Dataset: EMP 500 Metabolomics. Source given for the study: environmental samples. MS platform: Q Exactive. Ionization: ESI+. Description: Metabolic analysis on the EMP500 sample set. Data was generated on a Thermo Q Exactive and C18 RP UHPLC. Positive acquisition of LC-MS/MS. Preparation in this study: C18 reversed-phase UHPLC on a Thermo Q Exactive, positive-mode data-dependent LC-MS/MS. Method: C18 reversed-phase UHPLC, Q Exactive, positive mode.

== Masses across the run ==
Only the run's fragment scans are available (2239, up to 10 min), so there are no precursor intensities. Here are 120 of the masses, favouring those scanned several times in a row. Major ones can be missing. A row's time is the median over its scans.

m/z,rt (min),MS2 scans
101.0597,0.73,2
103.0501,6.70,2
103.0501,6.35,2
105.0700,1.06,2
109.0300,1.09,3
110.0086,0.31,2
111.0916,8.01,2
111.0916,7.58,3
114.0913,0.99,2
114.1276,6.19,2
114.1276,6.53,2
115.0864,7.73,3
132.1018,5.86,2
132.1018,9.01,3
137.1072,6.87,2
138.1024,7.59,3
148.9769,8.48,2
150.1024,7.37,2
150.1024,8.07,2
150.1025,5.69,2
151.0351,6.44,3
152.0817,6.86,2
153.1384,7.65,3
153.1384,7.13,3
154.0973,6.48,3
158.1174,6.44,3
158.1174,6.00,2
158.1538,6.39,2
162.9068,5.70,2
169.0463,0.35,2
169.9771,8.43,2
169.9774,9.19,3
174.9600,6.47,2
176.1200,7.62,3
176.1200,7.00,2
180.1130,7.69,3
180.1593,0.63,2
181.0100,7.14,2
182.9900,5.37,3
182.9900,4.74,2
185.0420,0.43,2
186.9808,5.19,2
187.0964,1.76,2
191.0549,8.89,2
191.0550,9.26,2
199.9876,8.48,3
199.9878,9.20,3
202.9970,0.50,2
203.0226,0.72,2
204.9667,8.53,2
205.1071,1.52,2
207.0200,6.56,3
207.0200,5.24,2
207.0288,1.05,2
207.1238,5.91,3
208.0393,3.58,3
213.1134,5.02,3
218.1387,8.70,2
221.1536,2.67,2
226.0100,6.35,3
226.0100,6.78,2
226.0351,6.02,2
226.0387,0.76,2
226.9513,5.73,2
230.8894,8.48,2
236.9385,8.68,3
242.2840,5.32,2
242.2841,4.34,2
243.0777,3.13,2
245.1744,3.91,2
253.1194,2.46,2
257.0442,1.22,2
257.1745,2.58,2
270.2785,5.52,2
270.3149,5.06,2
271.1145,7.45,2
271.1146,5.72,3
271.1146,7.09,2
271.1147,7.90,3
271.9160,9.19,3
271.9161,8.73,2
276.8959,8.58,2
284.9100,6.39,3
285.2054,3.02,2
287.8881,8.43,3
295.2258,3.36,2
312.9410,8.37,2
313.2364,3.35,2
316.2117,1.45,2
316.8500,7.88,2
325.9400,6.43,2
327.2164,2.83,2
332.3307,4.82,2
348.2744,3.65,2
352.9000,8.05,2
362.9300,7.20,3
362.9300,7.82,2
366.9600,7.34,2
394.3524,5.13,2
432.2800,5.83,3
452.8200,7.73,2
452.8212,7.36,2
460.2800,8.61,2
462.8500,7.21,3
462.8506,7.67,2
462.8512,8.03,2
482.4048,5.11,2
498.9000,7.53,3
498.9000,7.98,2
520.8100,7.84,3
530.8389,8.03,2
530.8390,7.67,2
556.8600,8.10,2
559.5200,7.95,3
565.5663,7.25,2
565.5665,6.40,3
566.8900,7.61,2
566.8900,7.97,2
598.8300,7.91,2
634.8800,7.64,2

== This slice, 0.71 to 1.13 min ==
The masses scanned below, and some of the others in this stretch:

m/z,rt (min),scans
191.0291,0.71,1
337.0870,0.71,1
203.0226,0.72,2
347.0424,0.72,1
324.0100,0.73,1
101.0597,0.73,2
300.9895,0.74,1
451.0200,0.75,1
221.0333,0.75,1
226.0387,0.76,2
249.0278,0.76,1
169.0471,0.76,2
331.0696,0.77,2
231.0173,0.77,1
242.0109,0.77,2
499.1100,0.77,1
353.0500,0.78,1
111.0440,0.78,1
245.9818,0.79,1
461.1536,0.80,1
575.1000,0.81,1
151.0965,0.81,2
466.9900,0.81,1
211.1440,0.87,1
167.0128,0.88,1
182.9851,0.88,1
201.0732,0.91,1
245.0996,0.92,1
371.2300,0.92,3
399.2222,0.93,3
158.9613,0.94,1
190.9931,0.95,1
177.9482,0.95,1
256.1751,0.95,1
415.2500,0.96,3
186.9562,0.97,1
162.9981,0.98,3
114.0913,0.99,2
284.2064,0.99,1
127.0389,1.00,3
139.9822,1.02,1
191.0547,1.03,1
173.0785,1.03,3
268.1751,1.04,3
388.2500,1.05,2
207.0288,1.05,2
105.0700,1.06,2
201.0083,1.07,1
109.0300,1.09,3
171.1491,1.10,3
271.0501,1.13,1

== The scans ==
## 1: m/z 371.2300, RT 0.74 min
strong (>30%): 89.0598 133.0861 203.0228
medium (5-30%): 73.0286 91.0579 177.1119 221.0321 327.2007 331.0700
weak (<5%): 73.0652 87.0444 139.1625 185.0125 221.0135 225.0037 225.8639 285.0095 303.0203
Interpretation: Assigned product ions: 177.1119 C8H17O4+, 133.0861 C6H13O3+, 89.0598 C4H9O2+, 73.0286 C3H5O2+. [M+H]+ of C16H34O9; probably Octaethylene glycol, OCCOCCOCCOCCOCCOCCOCCOCCO or a near isomer. Estimated probability 0.74.
Possible structures for C16H34O9 [M+H]+ (probability): Octaethylene glycol, OCCOCCOCCOCCOCCOCCOCCOCCO (44%); not listed (56%)

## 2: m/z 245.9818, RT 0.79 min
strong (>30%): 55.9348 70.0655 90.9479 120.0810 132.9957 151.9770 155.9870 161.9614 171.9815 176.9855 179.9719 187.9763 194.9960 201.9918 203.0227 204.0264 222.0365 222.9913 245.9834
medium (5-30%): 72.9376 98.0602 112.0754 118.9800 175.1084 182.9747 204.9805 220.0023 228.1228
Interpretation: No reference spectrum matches. No confident formula. Neutral losses: CO2 to 201.9918, C2H2O3 to 171.9815.

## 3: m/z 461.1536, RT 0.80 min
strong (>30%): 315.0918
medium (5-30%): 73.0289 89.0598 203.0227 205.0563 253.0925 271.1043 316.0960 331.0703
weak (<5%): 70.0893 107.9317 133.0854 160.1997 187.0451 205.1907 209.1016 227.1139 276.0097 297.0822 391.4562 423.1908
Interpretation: Best ion formula, uncertain: C22H25N2O9+.

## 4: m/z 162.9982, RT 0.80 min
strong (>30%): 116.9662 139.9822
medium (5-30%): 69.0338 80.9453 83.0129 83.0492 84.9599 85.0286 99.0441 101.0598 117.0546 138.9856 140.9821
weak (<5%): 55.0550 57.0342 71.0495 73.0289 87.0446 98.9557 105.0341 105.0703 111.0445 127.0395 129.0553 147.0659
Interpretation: Reads as inorganic or metal-containing ion. This scan alone may not settle the call. Estimated probability 0.78.

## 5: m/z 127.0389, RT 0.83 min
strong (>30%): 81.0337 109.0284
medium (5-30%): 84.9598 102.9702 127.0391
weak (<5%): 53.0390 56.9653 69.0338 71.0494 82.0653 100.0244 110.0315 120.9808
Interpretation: Ion formula C6H7O3+; adduct and structure open. Estimated probability 1.00.

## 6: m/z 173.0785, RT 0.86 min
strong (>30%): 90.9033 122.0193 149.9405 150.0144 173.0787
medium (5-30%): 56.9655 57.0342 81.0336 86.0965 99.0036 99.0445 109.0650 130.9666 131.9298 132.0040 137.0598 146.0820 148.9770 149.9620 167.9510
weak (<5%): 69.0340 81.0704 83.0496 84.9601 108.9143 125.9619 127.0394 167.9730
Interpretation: Best ion formula, uncertain: C6H14NaO4+. This scan alone may not settle the call. Some main peaks are unassigned, so the spectrum may be mixed.

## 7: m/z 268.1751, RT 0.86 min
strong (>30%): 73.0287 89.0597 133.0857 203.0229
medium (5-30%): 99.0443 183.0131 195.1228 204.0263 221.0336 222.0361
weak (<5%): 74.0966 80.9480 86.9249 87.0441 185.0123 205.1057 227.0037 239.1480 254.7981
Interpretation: Likely formula C11H22O6 ([M+NH4]+, ion C11H26NO6+). Estimated probability 0.94.
Possible structures for C11H22O6 [M+NH4]+ (probability): CCOCCOCCOCCOCCOC=O (in silico) (10%); 3-[2-[2-[2-(2-hydroxyethoxy)ethoxy]ethoxy]ethoxy]propanal, O=CCCOCCOCCOCCOCCO (9%); 2-[2-[2-[2-(oxiran-2-ylmethoxy)ethoxy]ethoxy]ethoxy]ethanol, OCCOCCOCCOCCOCC1CO1 (4%); not listed (77%)

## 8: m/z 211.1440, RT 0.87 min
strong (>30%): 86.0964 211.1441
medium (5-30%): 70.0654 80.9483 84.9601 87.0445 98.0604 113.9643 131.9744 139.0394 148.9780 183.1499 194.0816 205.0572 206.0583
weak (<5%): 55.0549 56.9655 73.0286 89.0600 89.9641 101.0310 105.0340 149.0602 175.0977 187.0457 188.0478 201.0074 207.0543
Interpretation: Ion formula C11H19N2O2+; adduct and structure open. Estimated probability 0.99.

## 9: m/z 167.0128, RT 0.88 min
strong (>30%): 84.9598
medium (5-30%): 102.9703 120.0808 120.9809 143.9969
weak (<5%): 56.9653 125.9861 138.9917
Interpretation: Reads as inorganic or metal-containing ion. Estimated probability 0.80.

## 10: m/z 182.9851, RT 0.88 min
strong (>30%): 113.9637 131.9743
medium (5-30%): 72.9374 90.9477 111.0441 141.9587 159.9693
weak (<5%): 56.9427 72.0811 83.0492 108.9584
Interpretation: Reads as inorganic or metal-containing ion. Estimated probability 0.80.

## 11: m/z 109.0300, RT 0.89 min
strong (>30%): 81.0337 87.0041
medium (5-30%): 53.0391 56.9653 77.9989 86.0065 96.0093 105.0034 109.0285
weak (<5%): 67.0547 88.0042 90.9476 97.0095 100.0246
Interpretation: Assigned ions: 81.0337 C5H5O+, 53.0391 C4H5+. Likely formula C6H4O2 ([M+H]+, ion C6H5O2+). Some main peaks are unassigned, so the spectrum may be mixed.

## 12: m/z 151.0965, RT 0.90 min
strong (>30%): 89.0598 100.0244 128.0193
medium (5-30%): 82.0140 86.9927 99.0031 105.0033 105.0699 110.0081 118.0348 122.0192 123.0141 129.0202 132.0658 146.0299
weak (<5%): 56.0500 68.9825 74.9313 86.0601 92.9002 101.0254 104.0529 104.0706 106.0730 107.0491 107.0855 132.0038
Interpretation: Likely formula C6H14O4 ([M+H]+, ion C6H15O4+). Some main peaks are unassigned, so the spectrum may be mixed.

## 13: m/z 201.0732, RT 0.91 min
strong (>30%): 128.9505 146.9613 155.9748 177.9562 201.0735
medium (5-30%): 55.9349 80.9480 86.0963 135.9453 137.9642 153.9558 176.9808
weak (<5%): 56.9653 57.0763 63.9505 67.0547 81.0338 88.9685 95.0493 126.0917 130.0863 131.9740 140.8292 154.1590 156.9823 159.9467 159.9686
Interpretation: Reads as inorganic or metal-containing ion. Estimated probability 0.80.

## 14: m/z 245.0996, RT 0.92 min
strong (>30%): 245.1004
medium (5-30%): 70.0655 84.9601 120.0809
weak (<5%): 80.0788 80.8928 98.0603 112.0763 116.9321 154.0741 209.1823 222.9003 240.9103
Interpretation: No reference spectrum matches. No confident formula. By mass alone: 120.0809 C8H10N+, 112.0763 C6H10NO+, 98.0603 C5H8NO+, 70.0655 C4H8N+. Often a marker: 120.0809 (phenylalanine immonium), 70.0655 (proline immonium); isomers are possible.

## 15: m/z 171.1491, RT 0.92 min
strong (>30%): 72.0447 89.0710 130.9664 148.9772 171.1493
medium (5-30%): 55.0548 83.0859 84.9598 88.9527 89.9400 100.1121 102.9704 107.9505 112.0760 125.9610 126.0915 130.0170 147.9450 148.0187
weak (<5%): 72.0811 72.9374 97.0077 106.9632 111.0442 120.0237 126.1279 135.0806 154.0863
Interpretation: Best ion formula, uncertain: C9H19N2O+. Some main peaks are unassigned, so the spectrum may be mixed.

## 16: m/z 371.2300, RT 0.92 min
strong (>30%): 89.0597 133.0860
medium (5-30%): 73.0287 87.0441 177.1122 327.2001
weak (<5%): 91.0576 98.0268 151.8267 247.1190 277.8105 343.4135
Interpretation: Assigned product ions: 133.0860 C6H13O3+, 89.0597 C4H9O2+, 73.0287 C3H5O2+. [M+H]+ of C16H34O9; probably Octaethylene glycol, OCCOCCOCCOCCOCCOCCOCCOCCO or a near isomer. Estimated probability 0.77.
Possible structures for C16H34O9 [M+H]+ (probability): Octaethylene glycol, OCCOCCOCCOCCOCCOCCOCCOCCO (46%); not listed (54%)

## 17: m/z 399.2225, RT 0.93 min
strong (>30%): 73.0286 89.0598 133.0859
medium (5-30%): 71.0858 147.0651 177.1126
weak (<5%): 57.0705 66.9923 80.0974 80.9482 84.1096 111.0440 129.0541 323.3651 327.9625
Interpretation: Likely formula C17H34O10 ([M+H]+, ion C17H35O10+). Estimated probability 0.92.
Possible structures for C17H34O10 [M+H]+ (probability): O=COCCOCCOCCOCCOCCOCCOCCOCCO (in silico) (17%); O=C(O)CCOCCOCCOCCOCCOCCOCCOCCO (15%); not listed (68%)

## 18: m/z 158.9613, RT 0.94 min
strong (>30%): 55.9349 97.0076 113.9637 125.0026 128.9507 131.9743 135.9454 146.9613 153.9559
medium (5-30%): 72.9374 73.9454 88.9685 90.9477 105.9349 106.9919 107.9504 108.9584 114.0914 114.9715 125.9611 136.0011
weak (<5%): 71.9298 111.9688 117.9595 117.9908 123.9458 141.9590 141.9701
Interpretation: Reads as salt cluster ion. Estimated probability 0.80.

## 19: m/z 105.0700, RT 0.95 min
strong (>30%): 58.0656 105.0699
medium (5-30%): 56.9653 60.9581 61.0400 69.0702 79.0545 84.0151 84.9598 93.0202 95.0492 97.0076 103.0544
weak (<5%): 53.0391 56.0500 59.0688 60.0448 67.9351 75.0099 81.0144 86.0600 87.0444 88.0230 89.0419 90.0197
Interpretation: Assigned ions: 79.0545 C6H7+, 53.0391 C4H5+. Ion formula C8H9+; adduct and structure open. May be an in-source fragment.

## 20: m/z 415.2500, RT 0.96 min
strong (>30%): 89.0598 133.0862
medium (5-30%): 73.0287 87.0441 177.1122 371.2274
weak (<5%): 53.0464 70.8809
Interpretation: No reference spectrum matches. Ranked ion formulas (unconfirmed): C22H39O5S+, score 0.14. By mass alone: 133.0862 C6H13O3+, 89.0598 C4H9O2+, 87.0441 C4H7O2+, 73.0287 C3H5O2+. Often a marker: 133.0862 (polyethylene glycol unit), 89.0598 (polyethylene glycol unit); isomers are possible.

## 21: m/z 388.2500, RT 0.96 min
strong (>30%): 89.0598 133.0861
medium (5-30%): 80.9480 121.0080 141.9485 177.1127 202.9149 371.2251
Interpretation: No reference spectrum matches. Ranked ion formulas (unconfirmed): C20H38NO4S+, score 0.41. By mass alone: 133.0861 C6H13O3+, 89.0598 C4H9O2+. Often a marker: 133.0861 (polyethylene glycol unit), 89.0598 (polyethylene glycol unit); isomers are possible.

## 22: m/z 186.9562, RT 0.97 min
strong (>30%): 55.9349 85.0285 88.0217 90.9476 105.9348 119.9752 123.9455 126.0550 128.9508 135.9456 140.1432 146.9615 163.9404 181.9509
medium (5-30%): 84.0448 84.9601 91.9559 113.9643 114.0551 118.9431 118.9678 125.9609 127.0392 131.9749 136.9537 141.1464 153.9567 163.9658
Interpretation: Reads as inorganic or metal-containing ion. Estimated probability 0.80.

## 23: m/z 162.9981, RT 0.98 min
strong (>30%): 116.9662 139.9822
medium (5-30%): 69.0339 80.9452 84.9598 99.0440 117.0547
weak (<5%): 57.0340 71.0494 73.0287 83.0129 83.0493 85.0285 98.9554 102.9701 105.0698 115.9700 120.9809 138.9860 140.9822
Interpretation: Reads as inorganic or metal-containing ion. This scan alone may not settle the call. Estimated probability 0.78.

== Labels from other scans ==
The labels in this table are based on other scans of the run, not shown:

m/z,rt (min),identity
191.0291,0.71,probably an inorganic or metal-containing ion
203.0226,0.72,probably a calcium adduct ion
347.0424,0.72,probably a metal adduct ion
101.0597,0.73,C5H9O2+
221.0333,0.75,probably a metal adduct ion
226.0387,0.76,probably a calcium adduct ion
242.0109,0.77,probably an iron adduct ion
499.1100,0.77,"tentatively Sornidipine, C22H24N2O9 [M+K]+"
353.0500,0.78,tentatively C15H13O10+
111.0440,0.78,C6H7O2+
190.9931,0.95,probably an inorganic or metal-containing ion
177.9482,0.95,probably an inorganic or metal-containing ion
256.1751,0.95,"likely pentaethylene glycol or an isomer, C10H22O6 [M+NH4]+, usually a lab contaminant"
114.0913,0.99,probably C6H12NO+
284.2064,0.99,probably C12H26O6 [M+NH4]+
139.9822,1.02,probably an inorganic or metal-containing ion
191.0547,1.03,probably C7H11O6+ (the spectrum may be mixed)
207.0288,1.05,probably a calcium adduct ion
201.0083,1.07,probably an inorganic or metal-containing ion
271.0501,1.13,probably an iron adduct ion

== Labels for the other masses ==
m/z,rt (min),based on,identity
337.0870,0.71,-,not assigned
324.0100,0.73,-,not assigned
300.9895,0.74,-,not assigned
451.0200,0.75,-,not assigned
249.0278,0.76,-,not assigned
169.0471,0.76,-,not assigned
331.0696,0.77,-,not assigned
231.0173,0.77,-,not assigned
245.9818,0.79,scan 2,not assigned
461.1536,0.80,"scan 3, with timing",probably [M+H]+ of the molecule that gives 499.1100 (tentatively Sornidipine)
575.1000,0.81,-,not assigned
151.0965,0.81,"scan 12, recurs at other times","probably C6H14O4 [M+H]+ (the spectrum may be mixed) (perhaps background, or a peak's tail)"
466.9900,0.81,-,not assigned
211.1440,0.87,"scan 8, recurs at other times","C11H19N2O2+ (perhaps background, or a peak's tail)"
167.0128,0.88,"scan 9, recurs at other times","probably an inorganic or metal-containing ion (perhaps background, or a peak's tail)"
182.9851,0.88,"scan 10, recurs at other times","probably an inorganic or metal-containing ion (perhaps background, or a peak's tail)"
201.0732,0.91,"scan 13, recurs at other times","probably an inorganic or metal-containing ion (perhaps background, or a peak's tail)"
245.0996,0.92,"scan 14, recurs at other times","not assigned (perhaps background, or a peak's tail)"
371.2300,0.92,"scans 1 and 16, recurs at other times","likely Octaethylene glycol or an isomer, C16H34O9 [M+H]+, usually a lab contaminant (perhaps background, or a peak's tail)"
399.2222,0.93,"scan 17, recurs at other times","probably C17H34O10 [M+H]+ (perhaps background, or a peak's tail)"
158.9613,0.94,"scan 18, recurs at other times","probably a salt cluster ion (perhaps background, or a peak's tail)"
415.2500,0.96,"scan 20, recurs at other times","not assigned (perhaps background, or a peak's tail)"
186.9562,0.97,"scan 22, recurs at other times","probably an inorganic or metal-containing ion (perhaps background, or a peak's tail)"
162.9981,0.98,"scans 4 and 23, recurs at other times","probably an inorganic or metal-containing ion (perhaps background, or a peak's tail)"
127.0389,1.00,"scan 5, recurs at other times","C6H7O3+ (perhaps background, or a peak's tail)"
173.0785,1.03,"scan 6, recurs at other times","tentatively C6H14NaO4+ (the spectrum may be mixed) (perhaps background, or a peak's tail)"
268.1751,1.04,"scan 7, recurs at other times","probably C11H22O6 [M+NH4]+ (perhaps background, or a peak's tail)"
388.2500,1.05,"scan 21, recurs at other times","not assigned (perhaps background, or a peak's tail)"
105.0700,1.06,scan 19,probably C8H9+
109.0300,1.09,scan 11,probably C6H4O2 [M+H]+ (the spectrum may be mixed)
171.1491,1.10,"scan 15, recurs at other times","tentatively C9H19N2O+ (the spectrum may be mixed) (perhaps background, or a peak's tail)"

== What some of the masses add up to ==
- At 0.77 min, 2 masses probably come from one molecule, tentatively Sornidipine (C22H24N2O9): 499.1100 [M+K]+ and 461.1536 [M+H]+.